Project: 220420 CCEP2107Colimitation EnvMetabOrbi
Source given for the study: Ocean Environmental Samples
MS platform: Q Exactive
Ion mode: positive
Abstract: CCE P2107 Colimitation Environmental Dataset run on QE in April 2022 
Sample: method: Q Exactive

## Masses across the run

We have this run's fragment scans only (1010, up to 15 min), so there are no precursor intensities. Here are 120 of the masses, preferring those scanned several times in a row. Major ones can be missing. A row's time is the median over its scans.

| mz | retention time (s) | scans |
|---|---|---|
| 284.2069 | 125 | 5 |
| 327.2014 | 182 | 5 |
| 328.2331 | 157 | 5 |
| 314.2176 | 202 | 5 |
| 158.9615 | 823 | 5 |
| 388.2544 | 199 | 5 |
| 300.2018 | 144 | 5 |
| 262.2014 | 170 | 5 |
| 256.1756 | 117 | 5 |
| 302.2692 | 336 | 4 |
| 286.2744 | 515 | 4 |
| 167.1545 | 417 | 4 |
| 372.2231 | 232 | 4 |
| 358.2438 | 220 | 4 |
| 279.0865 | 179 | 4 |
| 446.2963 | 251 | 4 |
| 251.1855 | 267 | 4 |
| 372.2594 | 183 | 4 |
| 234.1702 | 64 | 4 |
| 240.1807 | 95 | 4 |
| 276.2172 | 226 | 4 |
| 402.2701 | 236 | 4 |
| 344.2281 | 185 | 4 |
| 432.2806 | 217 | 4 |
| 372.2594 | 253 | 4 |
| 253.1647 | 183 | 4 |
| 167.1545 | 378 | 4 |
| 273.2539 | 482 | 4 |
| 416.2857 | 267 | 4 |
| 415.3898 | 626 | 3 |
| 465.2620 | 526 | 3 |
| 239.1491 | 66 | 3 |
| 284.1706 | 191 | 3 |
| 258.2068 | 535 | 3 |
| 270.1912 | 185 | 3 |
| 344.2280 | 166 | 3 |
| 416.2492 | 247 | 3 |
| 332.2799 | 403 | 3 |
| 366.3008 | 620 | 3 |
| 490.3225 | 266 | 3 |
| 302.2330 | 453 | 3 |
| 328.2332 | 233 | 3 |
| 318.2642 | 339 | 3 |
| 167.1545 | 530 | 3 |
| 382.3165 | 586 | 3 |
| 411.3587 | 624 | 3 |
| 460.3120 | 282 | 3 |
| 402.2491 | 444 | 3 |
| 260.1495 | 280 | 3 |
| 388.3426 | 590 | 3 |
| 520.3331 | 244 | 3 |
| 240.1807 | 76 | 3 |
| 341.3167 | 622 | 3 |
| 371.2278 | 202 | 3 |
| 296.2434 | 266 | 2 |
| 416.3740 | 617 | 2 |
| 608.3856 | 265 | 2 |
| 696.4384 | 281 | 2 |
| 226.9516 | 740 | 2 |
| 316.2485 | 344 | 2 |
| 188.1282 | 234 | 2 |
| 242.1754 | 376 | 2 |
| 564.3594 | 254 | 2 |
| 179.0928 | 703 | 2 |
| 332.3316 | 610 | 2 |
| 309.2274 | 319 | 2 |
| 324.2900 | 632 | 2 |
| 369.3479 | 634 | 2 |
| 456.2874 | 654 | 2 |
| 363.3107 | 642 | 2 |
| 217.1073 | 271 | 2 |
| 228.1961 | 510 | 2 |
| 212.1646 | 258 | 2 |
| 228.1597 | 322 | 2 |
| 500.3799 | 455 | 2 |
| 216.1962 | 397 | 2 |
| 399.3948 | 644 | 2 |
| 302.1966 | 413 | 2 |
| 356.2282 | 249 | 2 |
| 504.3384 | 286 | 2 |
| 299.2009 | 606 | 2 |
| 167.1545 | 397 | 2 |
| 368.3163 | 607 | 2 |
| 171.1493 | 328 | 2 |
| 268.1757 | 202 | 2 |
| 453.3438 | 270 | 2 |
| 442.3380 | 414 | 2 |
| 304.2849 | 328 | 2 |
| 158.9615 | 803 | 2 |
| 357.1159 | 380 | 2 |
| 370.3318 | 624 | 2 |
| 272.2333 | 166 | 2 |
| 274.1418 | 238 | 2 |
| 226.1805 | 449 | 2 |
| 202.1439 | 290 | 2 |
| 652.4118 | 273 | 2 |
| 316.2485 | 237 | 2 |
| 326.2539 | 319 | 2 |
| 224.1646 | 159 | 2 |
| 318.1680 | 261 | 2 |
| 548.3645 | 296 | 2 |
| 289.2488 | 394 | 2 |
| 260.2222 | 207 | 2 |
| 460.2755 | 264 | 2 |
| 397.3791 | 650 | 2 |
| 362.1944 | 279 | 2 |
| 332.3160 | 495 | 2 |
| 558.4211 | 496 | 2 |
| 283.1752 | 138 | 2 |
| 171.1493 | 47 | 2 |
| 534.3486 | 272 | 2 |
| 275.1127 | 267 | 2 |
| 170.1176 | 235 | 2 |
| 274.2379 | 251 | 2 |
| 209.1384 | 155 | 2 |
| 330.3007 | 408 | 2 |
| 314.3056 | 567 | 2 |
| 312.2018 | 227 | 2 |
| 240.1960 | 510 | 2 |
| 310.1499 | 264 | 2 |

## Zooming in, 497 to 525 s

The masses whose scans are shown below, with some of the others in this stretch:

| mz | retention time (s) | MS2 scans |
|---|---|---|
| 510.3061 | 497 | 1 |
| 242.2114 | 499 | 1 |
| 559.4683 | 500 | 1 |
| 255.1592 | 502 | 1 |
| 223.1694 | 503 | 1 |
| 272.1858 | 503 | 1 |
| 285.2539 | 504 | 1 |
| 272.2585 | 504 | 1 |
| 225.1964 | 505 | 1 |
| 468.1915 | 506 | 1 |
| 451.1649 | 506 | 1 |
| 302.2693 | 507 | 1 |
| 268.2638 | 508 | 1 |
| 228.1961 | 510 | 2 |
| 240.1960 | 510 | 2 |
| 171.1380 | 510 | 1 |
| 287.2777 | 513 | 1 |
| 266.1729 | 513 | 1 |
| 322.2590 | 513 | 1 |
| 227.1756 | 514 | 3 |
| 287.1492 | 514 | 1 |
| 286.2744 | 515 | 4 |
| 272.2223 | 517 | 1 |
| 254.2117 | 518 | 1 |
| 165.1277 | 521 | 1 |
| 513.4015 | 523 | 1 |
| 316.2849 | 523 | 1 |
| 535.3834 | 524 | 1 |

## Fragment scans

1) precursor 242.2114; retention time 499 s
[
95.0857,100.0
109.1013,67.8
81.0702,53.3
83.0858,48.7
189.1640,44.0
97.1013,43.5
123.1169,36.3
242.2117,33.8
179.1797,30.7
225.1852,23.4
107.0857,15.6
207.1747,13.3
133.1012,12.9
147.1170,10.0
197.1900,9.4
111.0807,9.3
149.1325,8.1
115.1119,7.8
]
Composition C14H28NO2+; not identified further.

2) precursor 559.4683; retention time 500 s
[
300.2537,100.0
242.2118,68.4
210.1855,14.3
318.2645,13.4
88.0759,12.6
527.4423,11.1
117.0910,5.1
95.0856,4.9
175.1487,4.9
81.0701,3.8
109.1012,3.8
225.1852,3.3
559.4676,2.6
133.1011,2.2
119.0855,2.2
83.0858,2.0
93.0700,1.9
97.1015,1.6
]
Best ion formula, uncertain: C31H63N2O6+.

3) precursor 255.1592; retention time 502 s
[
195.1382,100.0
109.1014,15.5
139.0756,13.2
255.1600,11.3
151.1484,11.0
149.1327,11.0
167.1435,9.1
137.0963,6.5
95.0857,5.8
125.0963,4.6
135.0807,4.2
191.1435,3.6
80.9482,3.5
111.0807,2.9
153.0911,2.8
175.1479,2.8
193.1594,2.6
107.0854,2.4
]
Composition C14H23O4+; not identified further.

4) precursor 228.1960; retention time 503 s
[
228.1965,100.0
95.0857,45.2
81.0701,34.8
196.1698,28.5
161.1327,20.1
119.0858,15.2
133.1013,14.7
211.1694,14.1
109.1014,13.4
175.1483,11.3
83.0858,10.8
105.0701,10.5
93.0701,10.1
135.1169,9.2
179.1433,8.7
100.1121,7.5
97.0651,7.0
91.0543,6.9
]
C13H26NO2+; most likely C13H25NO2 as [M+H]+. No structure assigned.

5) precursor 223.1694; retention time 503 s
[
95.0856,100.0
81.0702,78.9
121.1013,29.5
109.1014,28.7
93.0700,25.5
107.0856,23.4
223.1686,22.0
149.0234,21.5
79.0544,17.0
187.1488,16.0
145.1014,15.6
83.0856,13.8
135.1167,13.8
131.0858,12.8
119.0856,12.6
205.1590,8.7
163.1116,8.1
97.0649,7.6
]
Composition C14H23O2+; not identified further.

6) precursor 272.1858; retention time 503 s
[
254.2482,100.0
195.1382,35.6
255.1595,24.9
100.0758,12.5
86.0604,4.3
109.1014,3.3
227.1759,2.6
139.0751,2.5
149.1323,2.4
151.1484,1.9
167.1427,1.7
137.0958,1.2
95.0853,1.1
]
Composition C14H26NO4+; not identified further. This scan alone may not settle the call.

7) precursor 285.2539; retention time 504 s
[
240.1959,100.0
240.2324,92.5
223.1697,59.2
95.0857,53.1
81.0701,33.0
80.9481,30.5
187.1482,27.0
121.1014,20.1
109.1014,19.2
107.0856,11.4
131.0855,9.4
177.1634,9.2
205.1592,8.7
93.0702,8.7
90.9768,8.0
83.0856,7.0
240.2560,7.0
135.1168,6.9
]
Tentative formulas, best first: C16H33N2O2+ 0.23. Mass differences fit CH3NO to 240.2324, C2H7N to 240.1959. Fragments with one fitting formula: 121.1014 C9H13+, 109.1014 C8H13+, 107.0856 C8H11+, 95.0857 C7H11+, 81.0701 C6H9+.

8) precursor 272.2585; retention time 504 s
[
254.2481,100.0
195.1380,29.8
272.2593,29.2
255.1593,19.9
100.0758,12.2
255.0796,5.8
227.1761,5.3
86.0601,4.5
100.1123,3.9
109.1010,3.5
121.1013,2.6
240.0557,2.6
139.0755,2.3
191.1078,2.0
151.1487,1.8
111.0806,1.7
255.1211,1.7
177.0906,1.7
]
C16H34NO2+; most likely C16H33NO2 as [M+H]+. No structure assigned.
Structure candidates for C16H33NO2 [M+H]+, most likely first: CCCCCCCCCCCCN1CCOC(O)C1 (in silico) 11% | none of these 89%

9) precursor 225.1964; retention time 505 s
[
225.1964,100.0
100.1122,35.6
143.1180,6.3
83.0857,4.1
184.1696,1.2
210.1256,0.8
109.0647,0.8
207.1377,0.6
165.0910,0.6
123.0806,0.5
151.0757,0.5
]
C13H24N2O, seen as [M+H]+; assigned to Dicyclohexylurea, O=C(NC1CCCCC1)NC1CCCCC1. Likely class: Organic carbonic acids and derivatives.
Structure candidates for C13H24N2O [M+H]+, most likely first: Dicyclohexylurea, O=C(NC1CCCCC1)NC1CCCCC1 98% | none of these 2%

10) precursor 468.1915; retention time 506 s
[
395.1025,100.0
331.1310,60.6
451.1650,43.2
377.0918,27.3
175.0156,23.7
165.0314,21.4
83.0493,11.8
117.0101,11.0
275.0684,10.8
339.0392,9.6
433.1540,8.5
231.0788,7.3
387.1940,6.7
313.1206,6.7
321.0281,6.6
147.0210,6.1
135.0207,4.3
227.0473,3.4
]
Mass differences fit NH3 to 451.1650. Fragments with one fitting formula: 83.0493 C5H7O+.

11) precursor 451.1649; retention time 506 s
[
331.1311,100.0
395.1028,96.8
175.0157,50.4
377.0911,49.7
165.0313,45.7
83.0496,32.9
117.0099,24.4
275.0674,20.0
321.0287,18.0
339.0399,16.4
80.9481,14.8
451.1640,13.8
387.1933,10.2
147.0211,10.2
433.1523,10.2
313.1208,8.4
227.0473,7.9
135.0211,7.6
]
Tentative formulas, best first: C24H29NaO5P+ 0.13. Mass differences fit C4H8 to 395.1028. Fragments with one fitting formula: 83.0496 C5H7O+.

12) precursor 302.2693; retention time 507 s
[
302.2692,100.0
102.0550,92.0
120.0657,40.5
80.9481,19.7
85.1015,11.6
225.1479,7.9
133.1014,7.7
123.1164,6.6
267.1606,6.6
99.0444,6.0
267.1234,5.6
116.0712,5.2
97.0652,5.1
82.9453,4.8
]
[M+H]+ of C17H35NO3; a weak lead is CCCCCCCCCCCCCNC(C(=O)O)C(C)O or something close to it. Likely class: Carboxylic acids and derivatives.

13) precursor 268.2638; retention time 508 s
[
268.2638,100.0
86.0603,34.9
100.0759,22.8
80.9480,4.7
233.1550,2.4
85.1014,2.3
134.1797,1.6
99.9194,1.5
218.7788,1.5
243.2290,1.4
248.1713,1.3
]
Composition C17H34NO+; not identified further.
Structure candidates for C17H33NO [M+H]+, most likely first: 1-tridecylpyrrolidin-2-one, CCCCCCCCCCCCCN1CCCC1=O 12% | none of these 88%

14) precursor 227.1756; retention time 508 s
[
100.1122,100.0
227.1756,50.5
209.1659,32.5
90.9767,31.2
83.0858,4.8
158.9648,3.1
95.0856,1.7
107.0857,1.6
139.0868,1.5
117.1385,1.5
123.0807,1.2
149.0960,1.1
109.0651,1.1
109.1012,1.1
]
[M+H]+ of C12H22N2O2; best candidate, uncertain: 1,8-diazacyclotetradecane-2,7-dione, O=C1CCCCC(=O)NCCCCCCN1.
Structure candidates for C12H22N2O2 [M+H]+, most likely first: 1,8-diazacyclotetradecane-2,7-dione, O=C1CCCCC(=O)NCCCCCCN1 65% | none of these 35%

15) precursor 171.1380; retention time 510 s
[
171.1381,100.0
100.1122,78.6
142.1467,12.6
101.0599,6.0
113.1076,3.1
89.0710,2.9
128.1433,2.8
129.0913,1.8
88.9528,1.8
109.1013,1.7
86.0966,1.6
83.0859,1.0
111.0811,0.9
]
C10H19O2+; most likely C10H18O2 as [M+H]+. No structure assigned.

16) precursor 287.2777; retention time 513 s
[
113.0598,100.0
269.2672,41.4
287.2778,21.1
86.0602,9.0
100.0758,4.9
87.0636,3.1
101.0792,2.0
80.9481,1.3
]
Best ion formula, uncertain: C17H36NO2+. What was isolated is the M+1 isotope of that ion.

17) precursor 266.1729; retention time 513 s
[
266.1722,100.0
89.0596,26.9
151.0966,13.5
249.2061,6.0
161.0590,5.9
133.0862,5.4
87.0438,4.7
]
Composition C13H25NNaO3+; not identified further. Another ion of the same compound would help confirm this.

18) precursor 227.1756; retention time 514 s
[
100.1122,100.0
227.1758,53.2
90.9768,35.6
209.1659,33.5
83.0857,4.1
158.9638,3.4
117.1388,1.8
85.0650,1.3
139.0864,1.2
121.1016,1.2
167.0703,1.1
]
[M+H]+ of C12H22N2O2; best candidate, uncertain: 1,8-diazacyclotetradecane-2,7-dione, O=C1CCCCC(=O)NCCCCCCN1.
Structure candidates for C12H22N2O2 [M+H]+, most likely first: 1,8-diazacyclotetradecane-2,7-dione, O=C1CCCCC(=O)NCCCCCCN1 65% | none of these 35%

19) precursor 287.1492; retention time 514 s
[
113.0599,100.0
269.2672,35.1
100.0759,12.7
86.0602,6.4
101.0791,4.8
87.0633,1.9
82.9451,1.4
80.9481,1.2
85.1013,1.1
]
[M+H]+ of C14H22O6; best candidate, uncertain: C=C(C)C(=O)OCCOCCOCCOC(=O)C(=C)C.
Structure candidates for C14H22O6 [M+H]+, most likely first: C=C(C)C(=O)OCCOCCOCCOC(=O)C(=C)C 60% | none of these 40%

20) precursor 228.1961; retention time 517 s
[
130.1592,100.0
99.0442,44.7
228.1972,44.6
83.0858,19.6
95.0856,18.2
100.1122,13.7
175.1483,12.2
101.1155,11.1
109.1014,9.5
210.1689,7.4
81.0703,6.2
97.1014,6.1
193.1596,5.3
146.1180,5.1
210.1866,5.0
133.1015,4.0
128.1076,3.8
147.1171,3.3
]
C13H26NO2+; most likely C13H25NO2 as [M+H]+. No structure assigned. This scan alone may not settle the call.

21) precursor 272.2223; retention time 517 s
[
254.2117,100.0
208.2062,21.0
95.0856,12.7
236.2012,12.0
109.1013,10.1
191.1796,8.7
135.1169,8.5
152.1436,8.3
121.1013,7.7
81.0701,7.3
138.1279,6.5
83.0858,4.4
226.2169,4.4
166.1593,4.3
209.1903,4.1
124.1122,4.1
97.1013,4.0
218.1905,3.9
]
C15H30NO3+; most likely C15H29NO3 as [M+H]+. No structure assigned.
Structure candidates for C15H29NO3 [M+H]+, most likely first: 15-amino-15-oxopentadecanoic acid, NC(=O)CCCCCCCCCCCCCC(=O)O (in silico) 16% | none of these 84%

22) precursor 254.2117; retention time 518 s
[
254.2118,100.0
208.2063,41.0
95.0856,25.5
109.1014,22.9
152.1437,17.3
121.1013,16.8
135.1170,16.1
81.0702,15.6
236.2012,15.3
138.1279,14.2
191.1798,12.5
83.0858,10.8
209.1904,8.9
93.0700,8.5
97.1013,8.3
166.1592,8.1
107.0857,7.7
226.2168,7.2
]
Comes out with scan 21, and the two masses fit one molecule, C15H29NO3, as [M+H]+ there and [M+H-H2O]+ here. The ion is then C15H28NO2+.

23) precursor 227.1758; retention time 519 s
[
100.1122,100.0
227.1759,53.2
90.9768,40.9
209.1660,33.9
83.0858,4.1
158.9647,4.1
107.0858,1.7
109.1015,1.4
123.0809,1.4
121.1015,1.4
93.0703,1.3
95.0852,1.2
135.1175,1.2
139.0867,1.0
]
[M+H]+ of C12H22N2O2; best candidate, uncertain: 1,8-diazacyclotetradecane-2,7-dione, O=C1CCCCC(=O)NCCCCCCN1.
Structure candidates for C12H22N2O2 [M+H]+, most likely first: 1,8-diazacyclotetradecane-2,7-dione, O=C1CCCCC(=O)NCCCCCCN1 65% | none of these 35%

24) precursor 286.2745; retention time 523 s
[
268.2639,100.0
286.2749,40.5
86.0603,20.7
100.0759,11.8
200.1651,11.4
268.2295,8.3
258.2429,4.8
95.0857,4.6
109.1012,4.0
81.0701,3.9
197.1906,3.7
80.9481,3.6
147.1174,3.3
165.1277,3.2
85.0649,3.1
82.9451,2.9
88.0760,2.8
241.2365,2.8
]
Composition C17H36NO2+; not identified further.

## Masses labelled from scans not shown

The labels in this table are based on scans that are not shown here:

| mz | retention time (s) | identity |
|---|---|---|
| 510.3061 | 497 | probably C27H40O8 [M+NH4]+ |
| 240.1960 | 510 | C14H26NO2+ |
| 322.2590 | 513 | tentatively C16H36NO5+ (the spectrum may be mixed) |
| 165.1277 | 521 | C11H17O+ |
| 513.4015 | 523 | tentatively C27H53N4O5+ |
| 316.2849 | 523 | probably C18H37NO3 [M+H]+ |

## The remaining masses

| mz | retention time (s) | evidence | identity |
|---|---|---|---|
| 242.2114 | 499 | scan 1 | C14H28NO2+ |
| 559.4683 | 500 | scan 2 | tentatively C31H63N2O6+ |
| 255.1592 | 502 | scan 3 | C14H23O4+ |
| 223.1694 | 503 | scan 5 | C14H23O2+ |
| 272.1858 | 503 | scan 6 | probably C14H26NO4+ |
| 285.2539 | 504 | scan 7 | no label |
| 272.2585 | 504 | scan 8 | probably C16H33NO2 [M+H]+ |
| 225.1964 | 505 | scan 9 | Dicyclohexylurea, C13H24N2O [M+H]+, usually a lab contaminant |
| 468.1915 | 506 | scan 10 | no label |
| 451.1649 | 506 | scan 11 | no label |
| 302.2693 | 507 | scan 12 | tentatively CCCCCCCCCCCCCNC(C(=O)O)C(C)O or an isomer, C17H35NO3 [M+H]+ |
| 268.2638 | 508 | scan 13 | C17H34NO+ |
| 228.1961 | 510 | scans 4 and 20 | probably C13H25NO2 [M+H]+ |
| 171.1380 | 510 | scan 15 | probably C10H18O2 [M+H]+ |
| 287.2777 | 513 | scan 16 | perhaps an isotope peak of C17H36NO2+ |
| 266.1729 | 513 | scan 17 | probably C13H25NNaO3+ |
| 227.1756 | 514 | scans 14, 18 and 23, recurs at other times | tentatively 1,8-diazacyclotetradecane-2,7-dione, C12H22N2O2 [M+H]+, usually a lab contaminant (perhaps background, or a peak's tail) |
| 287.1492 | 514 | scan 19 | tentatively C=C(C)C(=O)OCCOCCOCCOC(=O)C(=C)C, C14H22O6 [M+H]+, usually a lab contaminant |
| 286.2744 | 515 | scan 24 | C17H36NO2+ |
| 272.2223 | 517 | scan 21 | probably C15H29NO3 [M+H]+ |
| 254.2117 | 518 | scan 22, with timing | probably [M+H-H2O]+ of the molecule that gives 272.2223 (C15H29NO3) |
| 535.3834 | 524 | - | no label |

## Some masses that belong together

- At 517 s, 2 masses probably come from one molecule, C15H29NO3: 272.2223 [M+H]+ and 254.2117 [M+H-H2O]+.